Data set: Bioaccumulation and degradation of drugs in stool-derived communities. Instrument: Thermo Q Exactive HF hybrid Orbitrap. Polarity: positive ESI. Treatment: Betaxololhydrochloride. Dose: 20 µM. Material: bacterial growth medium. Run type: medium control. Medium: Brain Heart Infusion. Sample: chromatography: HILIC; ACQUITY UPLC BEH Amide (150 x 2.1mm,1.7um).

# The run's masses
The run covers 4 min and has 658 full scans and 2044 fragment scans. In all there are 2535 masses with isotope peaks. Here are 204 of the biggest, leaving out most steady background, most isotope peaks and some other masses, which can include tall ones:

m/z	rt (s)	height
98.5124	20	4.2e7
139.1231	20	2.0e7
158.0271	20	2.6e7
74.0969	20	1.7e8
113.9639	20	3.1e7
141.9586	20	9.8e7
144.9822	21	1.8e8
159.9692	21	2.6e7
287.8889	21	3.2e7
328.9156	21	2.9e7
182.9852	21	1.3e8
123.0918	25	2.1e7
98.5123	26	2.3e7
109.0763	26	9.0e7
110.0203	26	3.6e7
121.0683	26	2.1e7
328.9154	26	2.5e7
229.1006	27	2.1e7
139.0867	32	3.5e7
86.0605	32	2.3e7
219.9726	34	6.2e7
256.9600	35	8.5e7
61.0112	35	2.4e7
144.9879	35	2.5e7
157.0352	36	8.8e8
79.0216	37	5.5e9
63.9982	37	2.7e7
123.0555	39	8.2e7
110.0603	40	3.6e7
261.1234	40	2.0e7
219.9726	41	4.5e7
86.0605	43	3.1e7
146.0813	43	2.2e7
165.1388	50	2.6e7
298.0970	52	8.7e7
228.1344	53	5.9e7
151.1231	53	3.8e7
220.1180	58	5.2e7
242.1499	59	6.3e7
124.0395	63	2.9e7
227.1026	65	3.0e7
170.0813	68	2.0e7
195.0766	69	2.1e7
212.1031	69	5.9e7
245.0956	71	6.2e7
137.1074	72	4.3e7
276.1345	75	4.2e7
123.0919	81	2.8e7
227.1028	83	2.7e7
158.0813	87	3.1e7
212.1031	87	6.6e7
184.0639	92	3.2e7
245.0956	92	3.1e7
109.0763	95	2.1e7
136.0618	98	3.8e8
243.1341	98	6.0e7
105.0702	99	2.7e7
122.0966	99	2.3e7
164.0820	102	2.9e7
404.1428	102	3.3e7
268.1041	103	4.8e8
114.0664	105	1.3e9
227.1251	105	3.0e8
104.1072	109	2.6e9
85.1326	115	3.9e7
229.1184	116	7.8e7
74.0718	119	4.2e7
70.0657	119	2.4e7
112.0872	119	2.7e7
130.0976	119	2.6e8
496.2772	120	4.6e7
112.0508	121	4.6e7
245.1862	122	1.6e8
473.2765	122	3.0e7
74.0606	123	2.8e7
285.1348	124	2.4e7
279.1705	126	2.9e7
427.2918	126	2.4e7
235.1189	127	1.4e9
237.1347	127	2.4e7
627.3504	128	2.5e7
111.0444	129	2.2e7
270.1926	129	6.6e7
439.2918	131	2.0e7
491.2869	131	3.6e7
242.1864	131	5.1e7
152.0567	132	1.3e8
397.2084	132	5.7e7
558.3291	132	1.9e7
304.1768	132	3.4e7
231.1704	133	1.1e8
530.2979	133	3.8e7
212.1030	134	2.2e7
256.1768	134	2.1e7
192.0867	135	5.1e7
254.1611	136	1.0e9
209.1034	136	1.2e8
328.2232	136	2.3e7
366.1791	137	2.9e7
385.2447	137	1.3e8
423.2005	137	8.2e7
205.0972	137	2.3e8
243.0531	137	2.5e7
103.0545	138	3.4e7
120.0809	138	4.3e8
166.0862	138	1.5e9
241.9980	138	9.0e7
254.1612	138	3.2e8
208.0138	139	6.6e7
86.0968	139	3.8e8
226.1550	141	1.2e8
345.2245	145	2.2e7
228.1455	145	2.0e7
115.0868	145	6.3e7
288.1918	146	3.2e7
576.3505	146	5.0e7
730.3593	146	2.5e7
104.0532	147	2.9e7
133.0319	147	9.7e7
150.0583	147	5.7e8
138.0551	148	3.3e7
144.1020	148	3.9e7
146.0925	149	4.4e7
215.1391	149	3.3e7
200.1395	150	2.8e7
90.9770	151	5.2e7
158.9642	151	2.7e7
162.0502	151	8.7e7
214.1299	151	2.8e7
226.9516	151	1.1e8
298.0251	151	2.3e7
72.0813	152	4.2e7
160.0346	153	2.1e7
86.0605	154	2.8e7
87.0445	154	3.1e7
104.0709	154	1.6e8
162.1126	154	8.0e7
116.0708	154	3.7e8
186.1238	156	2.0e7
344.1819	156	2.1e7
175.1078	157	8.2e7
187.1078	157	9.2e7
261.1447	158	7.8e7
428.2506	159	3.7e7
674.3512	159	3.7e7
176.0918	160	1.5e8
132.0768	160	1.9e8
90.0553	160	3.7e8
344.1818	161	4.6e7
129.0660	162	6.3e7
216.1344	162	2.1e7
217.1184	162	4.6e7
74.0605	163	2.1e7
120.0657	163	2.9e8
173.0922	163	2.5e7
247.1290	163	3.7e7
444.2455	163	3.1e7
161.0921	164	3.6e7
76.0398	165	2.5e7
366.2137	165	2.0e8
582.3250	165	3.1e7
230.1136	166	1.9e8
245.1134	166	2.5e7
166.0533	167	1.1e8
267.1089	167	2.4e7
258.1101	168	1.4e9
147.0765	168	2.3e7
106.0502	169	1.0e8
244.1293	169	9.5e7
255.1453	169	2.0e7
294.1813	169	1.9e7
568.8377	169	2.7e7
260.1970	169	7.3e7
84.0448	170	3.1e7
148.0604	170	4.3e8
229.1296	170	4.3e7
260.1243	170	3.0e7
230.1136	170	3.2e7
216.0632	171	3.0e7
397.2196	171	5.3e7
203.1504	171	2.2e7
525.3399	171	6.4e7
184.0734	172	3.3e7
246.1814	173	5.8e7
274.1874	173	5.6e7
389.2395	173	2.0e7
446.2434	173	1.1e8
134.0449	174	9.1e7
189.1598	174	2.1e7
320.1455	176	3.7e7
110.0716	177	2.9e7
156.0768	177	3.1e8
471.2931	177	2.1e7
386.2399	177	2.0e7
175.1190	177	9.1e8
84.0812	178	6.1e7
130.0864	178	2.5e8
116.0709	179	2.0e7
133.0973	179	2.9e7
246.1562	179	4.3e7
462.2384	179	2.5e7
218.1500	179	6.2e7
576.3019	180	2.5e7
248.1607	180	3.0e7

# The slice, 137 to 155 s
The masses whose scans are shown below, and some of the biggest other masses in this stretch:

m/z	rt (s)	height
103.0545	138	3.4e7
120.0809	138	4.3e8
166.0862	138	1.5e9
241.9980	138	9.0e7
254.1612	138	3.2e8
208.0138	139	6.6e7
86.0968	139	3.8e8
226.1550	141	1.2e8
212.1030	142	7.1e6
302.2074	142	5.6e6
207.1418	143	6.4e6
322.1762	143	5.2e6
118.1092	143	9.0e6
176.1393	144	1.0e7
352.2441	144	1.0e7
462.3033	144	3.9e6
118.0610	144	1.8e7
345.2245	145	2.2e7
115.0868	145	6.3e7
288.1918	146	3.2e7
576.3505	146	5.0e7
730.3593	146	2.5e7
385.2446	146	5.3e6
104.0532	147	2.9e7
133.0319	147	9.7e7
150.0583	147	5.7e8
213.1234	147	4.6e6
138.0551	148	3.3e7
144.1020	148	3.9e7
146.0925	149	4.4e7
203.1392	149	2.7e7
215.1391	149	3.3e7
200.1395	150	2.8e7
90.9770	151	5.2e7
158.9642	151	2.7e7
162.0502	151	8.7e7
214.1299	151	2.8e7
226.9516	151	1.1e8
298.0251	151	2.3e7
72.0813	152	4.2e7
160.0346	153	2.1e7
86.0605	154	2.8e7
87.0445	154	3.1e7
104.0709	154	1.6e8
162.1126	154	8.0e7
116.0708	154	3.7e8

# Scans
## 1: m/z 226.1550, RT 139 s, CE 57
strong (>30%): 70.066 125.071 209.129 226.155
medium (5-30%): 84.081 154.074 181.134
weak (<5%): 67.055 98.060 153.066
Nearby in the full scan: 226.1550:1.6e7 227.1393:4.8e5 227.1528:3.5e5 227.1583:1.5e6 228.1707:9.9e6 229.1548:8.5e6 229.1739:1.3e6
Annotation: Ion C11H20N3O2+, likely [M+H]+ of C11H19N3O2; structure open. (p = 0.83). Class: Carboxylic acids and derivatives.
Peak formulas, by exact mass:
  67.055 = C5H7+ (C6H13N3O2 lost)
  70.066 = C4H8N+ (C7H12N2O2 lost)
  84.081 = C5H10N+ (C6H10N2O2 lost)
  98.060 = C5H8NO+ (C6H12N2O lost)
  125.071 = C6H9N2O+ (C5H11NO lost)
  153.066 = C7H9N2O2+ (C4H11N lost)
  154.074 = C7H10N2O2+•
  181.134 = C10H17N2O+ (CH3NO lost)
  209.129 = C11H17N2O2+ (NH3 lost)
  226.155 = precursor

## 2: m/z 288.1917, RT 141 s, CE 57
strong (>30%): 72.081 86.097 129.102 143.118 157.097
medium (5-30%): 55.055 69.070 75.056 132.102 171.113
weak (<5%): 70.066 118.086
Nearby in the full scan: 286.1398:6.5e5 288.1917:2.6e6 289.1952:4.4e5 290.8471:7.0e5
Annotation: Ion C13H26N3O4+, likely [M+H]+ of C13H25N3O4; structure open. (p = 0.96). Class: Carboxylic acids and derivatives.
Peak formulas, by exact mass:
  55.055 = C4H7+
  69.070 = C5H9+
  70.066 = C4H8N+
  72.081 = C4H10N+
  75.056 = C2H7N2O+
  86.097 = C5H12N+
  118.086 = C5H12NO2+ (C8H14N2O2 lost)
  129.102 = C6H13N2O+ (C7H13NO3 lost)
  132.102 = C6H14NO2+ (C7H12N2O2 lost)
  143.118 = C7H15N2O+ (C6H11NO3 lost)
  157.097 = C7H13N2O2+ (C6H13NO2 lost)
  171.113 = C8H15N2O2+ (C5H11NO2 lost)
Possible structures for C13H25N3O4 [M+H]+ (probability):
  Gly-Val-Leu, CC(C)CC(NC(=O)C(NC(=O)CN)C(C)C)C(=O)O, p=0.32
  Gly-Val-Ile, CCC(C)C(NC(=O)C(NC(=O)CN)C(C)C)C(=O)O, p=0.07
  none of these, p=0.61

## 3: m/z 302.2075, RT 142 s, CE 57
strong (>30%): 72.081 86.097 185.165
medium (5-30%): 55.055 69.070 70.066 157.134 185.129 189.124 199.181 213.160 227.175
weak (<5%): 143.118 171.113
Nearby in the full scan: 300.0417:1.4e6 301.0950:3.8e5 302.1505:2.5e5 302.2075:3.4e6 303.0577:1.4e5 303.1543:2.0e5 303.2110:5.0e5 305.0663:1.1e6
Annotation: Tentatively Ile-Val-Ala, CCC(C)C(N)C(=O)NC(C(=O)NC(C)C(=O)O)C(C)C or a related isomer (C14H27N3O4, [M+H]+). (p = 0.51).
Peak formulas, by exact mass:
  55.055 = C4H7+
  69.070 = C5H9+
  70.066 = C4H8N+
  72.081 = C4H10N+
  86.097 = C5H12N+
  143.118 = C7H15N2O+ (C7H13NO3 lost)
  157.134 = C8H17N2O+ (C6H11NO3 lost)
  171.113 = C8H15N2O2+ (C6H13NO2 lost)
  185.129 = C9H17N2O2+ (C5H11NO2 lost)
  185.165 = C10H21N2O+ (C4H7NO3 lost)
  189.124 = C8H17N2O3+ (C6H11NO lost)
  199.181 = C11H23N2O+ (C3H5NO3 lost)
  213.160 = C11H21N2O2+ (C3H7NO2 lost)
  227.175 = C12H23N2O2+ (C2H5NO2 lost)
Possible structures for C14H27N3O4 [M+H]+ (probability):
  Ile-Val-Ala, CCC(C)C(N)C(=O)NC(C(=O)NC(C)C(=O)O)C(C)C, p=0.24
  Val-Ile-Ala, CCC(C)C(NC(=O)C(N)C(C)C)C(=O)NC(C)C(=O)O, p=0.04
  Leu-Val-Ala, CC(C)CC(N)C(=O)NC(C(=O)NC(C)C(=O)O)C(C)C, p=0.03
  none of these, p=0.69

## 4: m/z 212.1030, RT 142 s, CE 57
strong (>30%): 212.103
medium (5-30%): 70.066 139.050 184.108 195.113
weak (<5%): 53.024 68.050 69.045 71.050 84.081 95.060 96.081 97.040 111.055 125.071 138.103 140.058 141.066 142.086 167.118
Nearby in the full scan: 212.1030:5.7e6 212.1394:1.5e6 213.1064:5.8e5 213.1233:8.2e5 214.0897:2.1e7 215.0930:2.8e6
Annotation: Composition C9H14N3O3+; not identified further. (p = 0.98).
Peak formulas, by exact mass:
  68.050 = C4H6N+ (C5H8N2O3 lost)
  69.045 = C3H5N2+ (C6H9NO3 lost)
  70.066 = C4H8N+ (C5H6N2O3 lost)
  71.050 = C4H7O+ (C5H7N3O2 lost)
  84.081 = C5H10N+ (C4H4N2O3 lost)
  95.060 = C5H7N2+ (C4H7NO3 lost)
  96.081 = C6H10N+ (C3H4N2O3 lost)
  97.040 = C4H5N2O+ (C5H9NO2 lost)
  111.055 = C5H7N2O+ (C4H7NO2 lost)
  125.071 = C6H9N2O+ (C3H5NO2 lost)
  138.103 = C7H12N3+ (C2H2O3 lost)
  139.050 = C6H7N2O2+ (C3H7NO lost)
  141.066 = C6H9N2O2+ (C3H5NO lost)
  142.086 = C7H12NO2+ (C2H2N2O lost)
  184.108 = C8H14N3O2+ (CO lost)
  212.103 = precursor

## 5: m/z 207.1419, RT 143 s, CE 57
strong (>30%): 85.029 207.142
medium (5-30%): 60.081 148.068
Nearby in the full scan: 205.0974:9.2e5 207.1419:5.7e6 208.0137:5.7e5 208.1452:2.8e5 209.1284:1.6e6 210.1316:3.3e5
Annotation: Ranked ion formulas (unconfirmed): C10H23O2S+ 0.27.

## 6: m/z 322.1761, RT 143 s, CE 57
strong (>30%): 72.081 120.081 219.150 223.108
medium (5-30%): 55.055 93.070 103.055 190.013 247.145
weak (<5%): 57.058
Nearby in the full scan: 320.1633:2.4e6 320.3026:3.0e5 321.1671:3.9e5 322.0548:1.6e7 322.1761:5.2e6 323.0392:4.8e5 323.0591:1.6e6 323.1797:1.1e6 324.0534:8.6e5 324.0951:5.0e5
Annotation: Likely Val-Phe-Gly, CC(C)C(N)C(=O)NC(Cc1ccccc1)C(=O)NCC(=O)O or a close isomer (C16H23N3O4, [M+H]+). (p = 0.72) Class: Polypeptides. The spectrum may be mixed.
Peak formulas, by exact mass:
  55.055 = C4H7+
  72.081 = C4H10N+
  93.070 = C7H9+
  103.055 = C8H7+
  120.081 = C8H10N+
  219.150 = C13H19N2O+ (C3H5NO3 lost)
  223.108 = C11H15N2O3+ (C5H9NO lost)
  247.145 = C14H19N2O2+ (C2H5NO2 lost)

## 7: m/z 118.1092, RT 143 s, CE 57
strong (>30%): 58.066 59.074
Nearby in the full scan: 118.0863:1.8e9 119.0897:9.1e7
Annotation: Likely multiply charged ion. Another ion of the same compound would help confirm this. (p = 0.90) The spectrum may be mixed.

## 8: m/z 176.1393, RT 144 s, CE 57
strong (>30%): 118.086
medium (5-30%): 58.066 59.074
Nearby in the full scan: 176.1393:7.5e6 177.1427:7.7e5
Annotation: Ion formula probably C7H18N3O2+. (p = 0.84).
Peak formulas, by exact mass:
  58.066 = C3H8N+ (C4H10N2O2 lost)
  118.086 = C5H12NO2+ (C2H6N2 lost)

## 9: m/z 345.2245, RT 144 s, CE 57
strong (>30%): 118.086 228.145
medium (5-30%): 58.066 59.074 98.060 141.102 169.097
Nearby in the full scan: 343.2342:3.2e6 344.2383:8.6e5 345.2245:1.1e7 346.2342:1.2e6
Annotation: Fragments with one fitting formula: 141.102 C7H13N2O+, 118.086 C5H12NO2+, 98.060 C5H8NO+, 58.066 C3H8N+.

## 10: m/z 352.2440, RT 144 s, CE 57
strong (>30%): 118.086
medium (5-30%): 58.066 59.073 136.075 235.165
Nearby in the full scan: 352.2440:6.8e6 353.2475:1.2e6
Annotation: Fragments with one fitting formula: 118.086 C5H12NO2+, 58.066 C3H8N+.

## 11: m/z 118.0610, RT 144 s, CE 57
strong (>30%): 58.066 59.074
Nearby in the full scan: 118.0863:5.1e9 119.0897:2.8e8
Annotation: Ion C3H8N3O2+, likely [M+H]+ of C3H7N3O2; structure open. The spectrum may be mixed.

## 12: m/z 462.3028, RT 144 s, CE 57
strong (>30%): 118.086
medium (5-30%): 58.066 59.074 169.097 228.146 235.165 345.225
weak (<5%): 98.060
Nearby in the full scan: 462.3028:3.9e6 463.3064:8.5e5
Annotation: Fragments with one fitting formula: 169.097 C8H13N2O2+, 118.086 C5H12NO2+, 58.066 C3H8N+.

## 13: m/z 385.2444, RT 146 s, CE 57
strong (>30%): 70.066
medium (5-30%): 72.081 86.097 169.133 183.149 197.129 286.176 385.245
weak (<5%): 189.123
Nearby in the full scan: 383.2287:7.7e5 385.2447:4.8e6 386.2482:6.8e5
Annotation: Ion C18H33N4O5+, likely [M+H]+ of C18H32N4O5; structure open. (p = 0.99).
Peak formulas, by exact mass:
  70.066 = C4H8N+
  72.081 = C4H10N+
  86.097 = C5H12N+
  169.133 = C9H17N2O+
  183.149 = C10H19N2O+
  189.123 = C8H17N2O3+ (C10H16N2O2 lost)
  197.129 = C10H17N2O2+ (C8H16N2O3 lost)
  286.176 = C13H24N3O4+ (C5H9NO lost)
  385.245 = precursor
Possible structures for C18H32N4O5 [M+H]+ (probability):
  CC(C)CC(NC(=O)C1CCCN1C(=O)C(N)C(C)C)C(=O)NCC(=O)O (in silico), p=0.14
  CCC(C)C(NC(=O)C1CCCN1C(=O)C(N)C(C)C)C(=O)NCC(=O)O (in silico), p=0.05
  none of these, p=0.81

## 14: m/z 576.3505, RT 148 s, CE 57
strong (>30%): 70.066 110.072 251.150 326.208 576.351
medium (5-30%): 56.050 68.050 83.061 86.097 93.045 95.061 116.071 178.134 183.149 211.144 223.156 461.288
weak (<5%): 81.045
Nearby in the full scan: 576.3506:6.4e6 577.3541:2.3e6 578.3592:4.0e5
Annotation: Ion C28H46N7O6+, likely [M+H]+ of C28H45N7O6; structure open. (p = 0.97). Class: Polypeptides.
Peak formulas, by exact mass:
  56.050 = C3H6N+
  68.050 = C4H6N+
  70.066 = C4H8N+
  81.045 = C4H5N2+
  83.061 = C4H7N2+
  86.097 = C5H12N+
  93.045 = C5H5N2+
  95.061 = C5H7N2+
  110.072 = C5H8N3+
  116.071 = C5H10NO2+
  178.134 = C10H16N3+
  183.149 = C10H19N2O+
  211.144 = C11H19N2O2+
  223.156 = C11H19N4O+
  326.208 = C16H28N3O4+
  461.288 = C23H37N6O4+ (C5H9NO2 lost)
  576.351 = precursor

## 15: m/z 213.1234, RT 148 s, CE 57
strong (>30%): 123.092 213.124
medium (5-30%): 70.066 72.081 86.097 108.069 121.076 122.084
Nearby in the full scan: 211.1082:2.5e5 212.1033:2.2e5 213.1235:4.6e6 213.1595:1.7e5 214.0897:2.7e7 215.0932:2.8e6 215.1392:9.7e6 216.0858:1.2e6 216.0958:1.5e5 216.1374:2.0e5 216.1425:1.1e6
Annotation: Composition C10H17N2O3+; not identified further. (p = 0.99).
Peak formulas, by exact mass:
  70.066 = C4H8N+ (C6H9NO3 lost)
  72.081 = C4H10N+ (C6H7NO3 lost)
  86.097 = C5H12N+ (C5H5NO3 lost)
  108.069 = C6H8N2+•
  121.076 = C7H9N2+ (C3H8O3 lost)
  123.092 = C7H11N2+ (C3H6O3 lost)
  213.124 = precursor

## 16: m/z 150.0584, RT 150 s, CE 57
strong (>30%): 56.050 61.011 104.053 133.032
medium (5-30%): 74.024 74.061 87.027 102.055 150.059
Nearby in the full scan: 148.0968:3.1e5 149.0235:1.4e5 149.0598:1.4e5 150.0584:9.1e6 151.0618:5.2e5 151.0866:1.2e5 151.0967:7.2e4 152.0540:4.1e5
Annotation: [M+H]+ of Methionine (C5H11NO2S); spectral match. CSCCC(N)C(=O)O.
Peak formulas, by exact mass:
  56.050 = C3H6N+ (C2H6O2S lost)
  61.011 = C2H5S+ (C3H7NO2 lost)
  74.024 = C2H4NO2+ (C3H8S lost)
  74.061 = C3H8NO+ (C2H4OS lost)
  87.027 = C4H7S+ (CH5NO2 lost)
  102.055 = C4H8NO2+ (CH4S lost)
  104.053 = C4H10NS+ (CH2O2 lost)
  133.032 = C5H9O2S+ (NH3 lost)
  150.059 = precursor

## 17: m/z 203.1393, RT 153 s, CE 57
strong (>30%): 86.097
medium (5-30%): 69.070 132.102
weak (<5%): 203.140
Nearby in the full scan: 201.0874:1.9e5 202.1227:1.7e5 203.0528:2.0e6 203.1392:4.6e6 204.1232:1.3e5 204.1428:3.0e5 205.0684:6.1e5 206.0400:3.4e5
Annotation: Ion C9H19N2O3+, likely [M+H]+ of C9H18N2O3; structure open. (p = 0.99).
Peak formulas, by exact mass:
  69.070 = C5H9+ (C4H10N2O3 lost)
  86.097 = C5H12N+ (C4H7NO3 lost)
  132.102 = C6H14NO2+ (C3H5NO lost)
  203.140 = precursor
Possible structures for C9H18N2O3 [M+H]+ (probability):
  Ala-Ile, CCC(C)C(NC(=O)C(C)N)C(=O)O, p=0.24
  Ala-Leu, CC(C)CC(NC(=O)C(C)N)C(=O)O, p=0.04
  none of these, p=0.72

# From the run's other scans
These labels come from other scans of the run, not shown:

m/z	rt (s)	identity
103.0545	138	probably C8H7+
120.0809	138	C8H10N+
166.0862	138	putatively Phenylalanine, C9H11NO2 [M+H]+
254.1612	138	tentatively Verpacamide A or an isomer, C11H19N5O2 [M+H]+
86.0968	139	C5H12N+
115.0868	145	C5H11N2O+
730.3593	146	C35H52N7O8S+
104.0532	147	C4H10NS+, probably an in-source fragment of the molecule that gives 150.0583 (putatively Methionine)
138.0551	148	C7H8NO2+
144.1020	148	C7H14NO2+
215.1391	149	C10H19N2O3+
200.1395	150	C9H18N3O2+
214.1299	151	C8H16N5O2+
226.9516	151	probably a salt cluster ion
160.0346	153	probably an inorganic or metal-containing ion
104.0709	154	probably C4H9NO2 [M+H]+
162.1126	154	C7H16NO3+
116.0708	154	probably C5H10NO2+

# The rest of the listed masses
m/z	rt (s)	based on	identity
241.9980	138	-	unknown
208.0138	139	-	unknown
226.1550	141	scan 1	probably C11H19N3O2 [M+H]+
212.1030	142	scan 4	C9H14N3O3+
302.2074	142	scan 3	tentatively Ile-Val-Ala or an isomer, C14H27N3O4 [M+H]+
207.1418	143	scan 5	unknown
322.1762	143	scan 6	likely Val-Phe-Gly or an isomer, C16H23N3O4 [M+H]+ (the spectrum may be mixed)
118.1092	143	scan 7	probably a multiply charged ion
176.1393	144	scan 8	tentatively C7H18N3O2+
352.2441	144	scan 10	unknown
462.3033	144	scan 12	unknown
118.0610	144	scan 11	probably C3H7N3O2 [M+H]+ (the spectrum may be mixed)
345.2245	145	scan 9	unknown
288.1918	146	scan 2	probably C13H25N3O4 [M+H]+
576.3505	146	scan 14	probably C28H45N7O6 [M+H]+
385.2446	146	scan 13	probably C18H32N4O5 [M+H]+
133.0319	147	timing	probably [M+H-NH3]+ of the molecule that gives 150.0583 (putatively Methionine)
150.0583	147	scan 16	putatively Methionine, C5H11NO2S [M+H]+
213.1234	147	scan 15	C10H17N2O3+
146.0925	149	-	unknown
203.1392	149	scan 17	probably C9H18N2O3 [M+H]+
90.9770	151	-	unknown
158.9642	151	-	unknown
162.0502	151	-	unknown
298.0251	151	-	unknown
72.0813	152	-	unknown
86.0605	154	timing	probably [M+H-H2O]+ of the molecule that gives 104.0709 (C4H9NO2)
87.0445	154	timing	probably [M+H-NH3]+ of the molecule that gives 104.0709 (C4H9NO2)

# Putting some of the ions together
- At 147 s, 3 masses probably come from one molecule, putatively Methionine (C5H11NO2S): 150.0583 [M+H]+, 133.0319 [M+H-NH3]+ and 104.0532 fragment.
- At 154 s, 3 masses probably come from one molecule, C4H9NO2: 104.0709 [M+H]+, 86.0605 [M+H-H2O]+ and 87.0445 [M+H-NH3]+.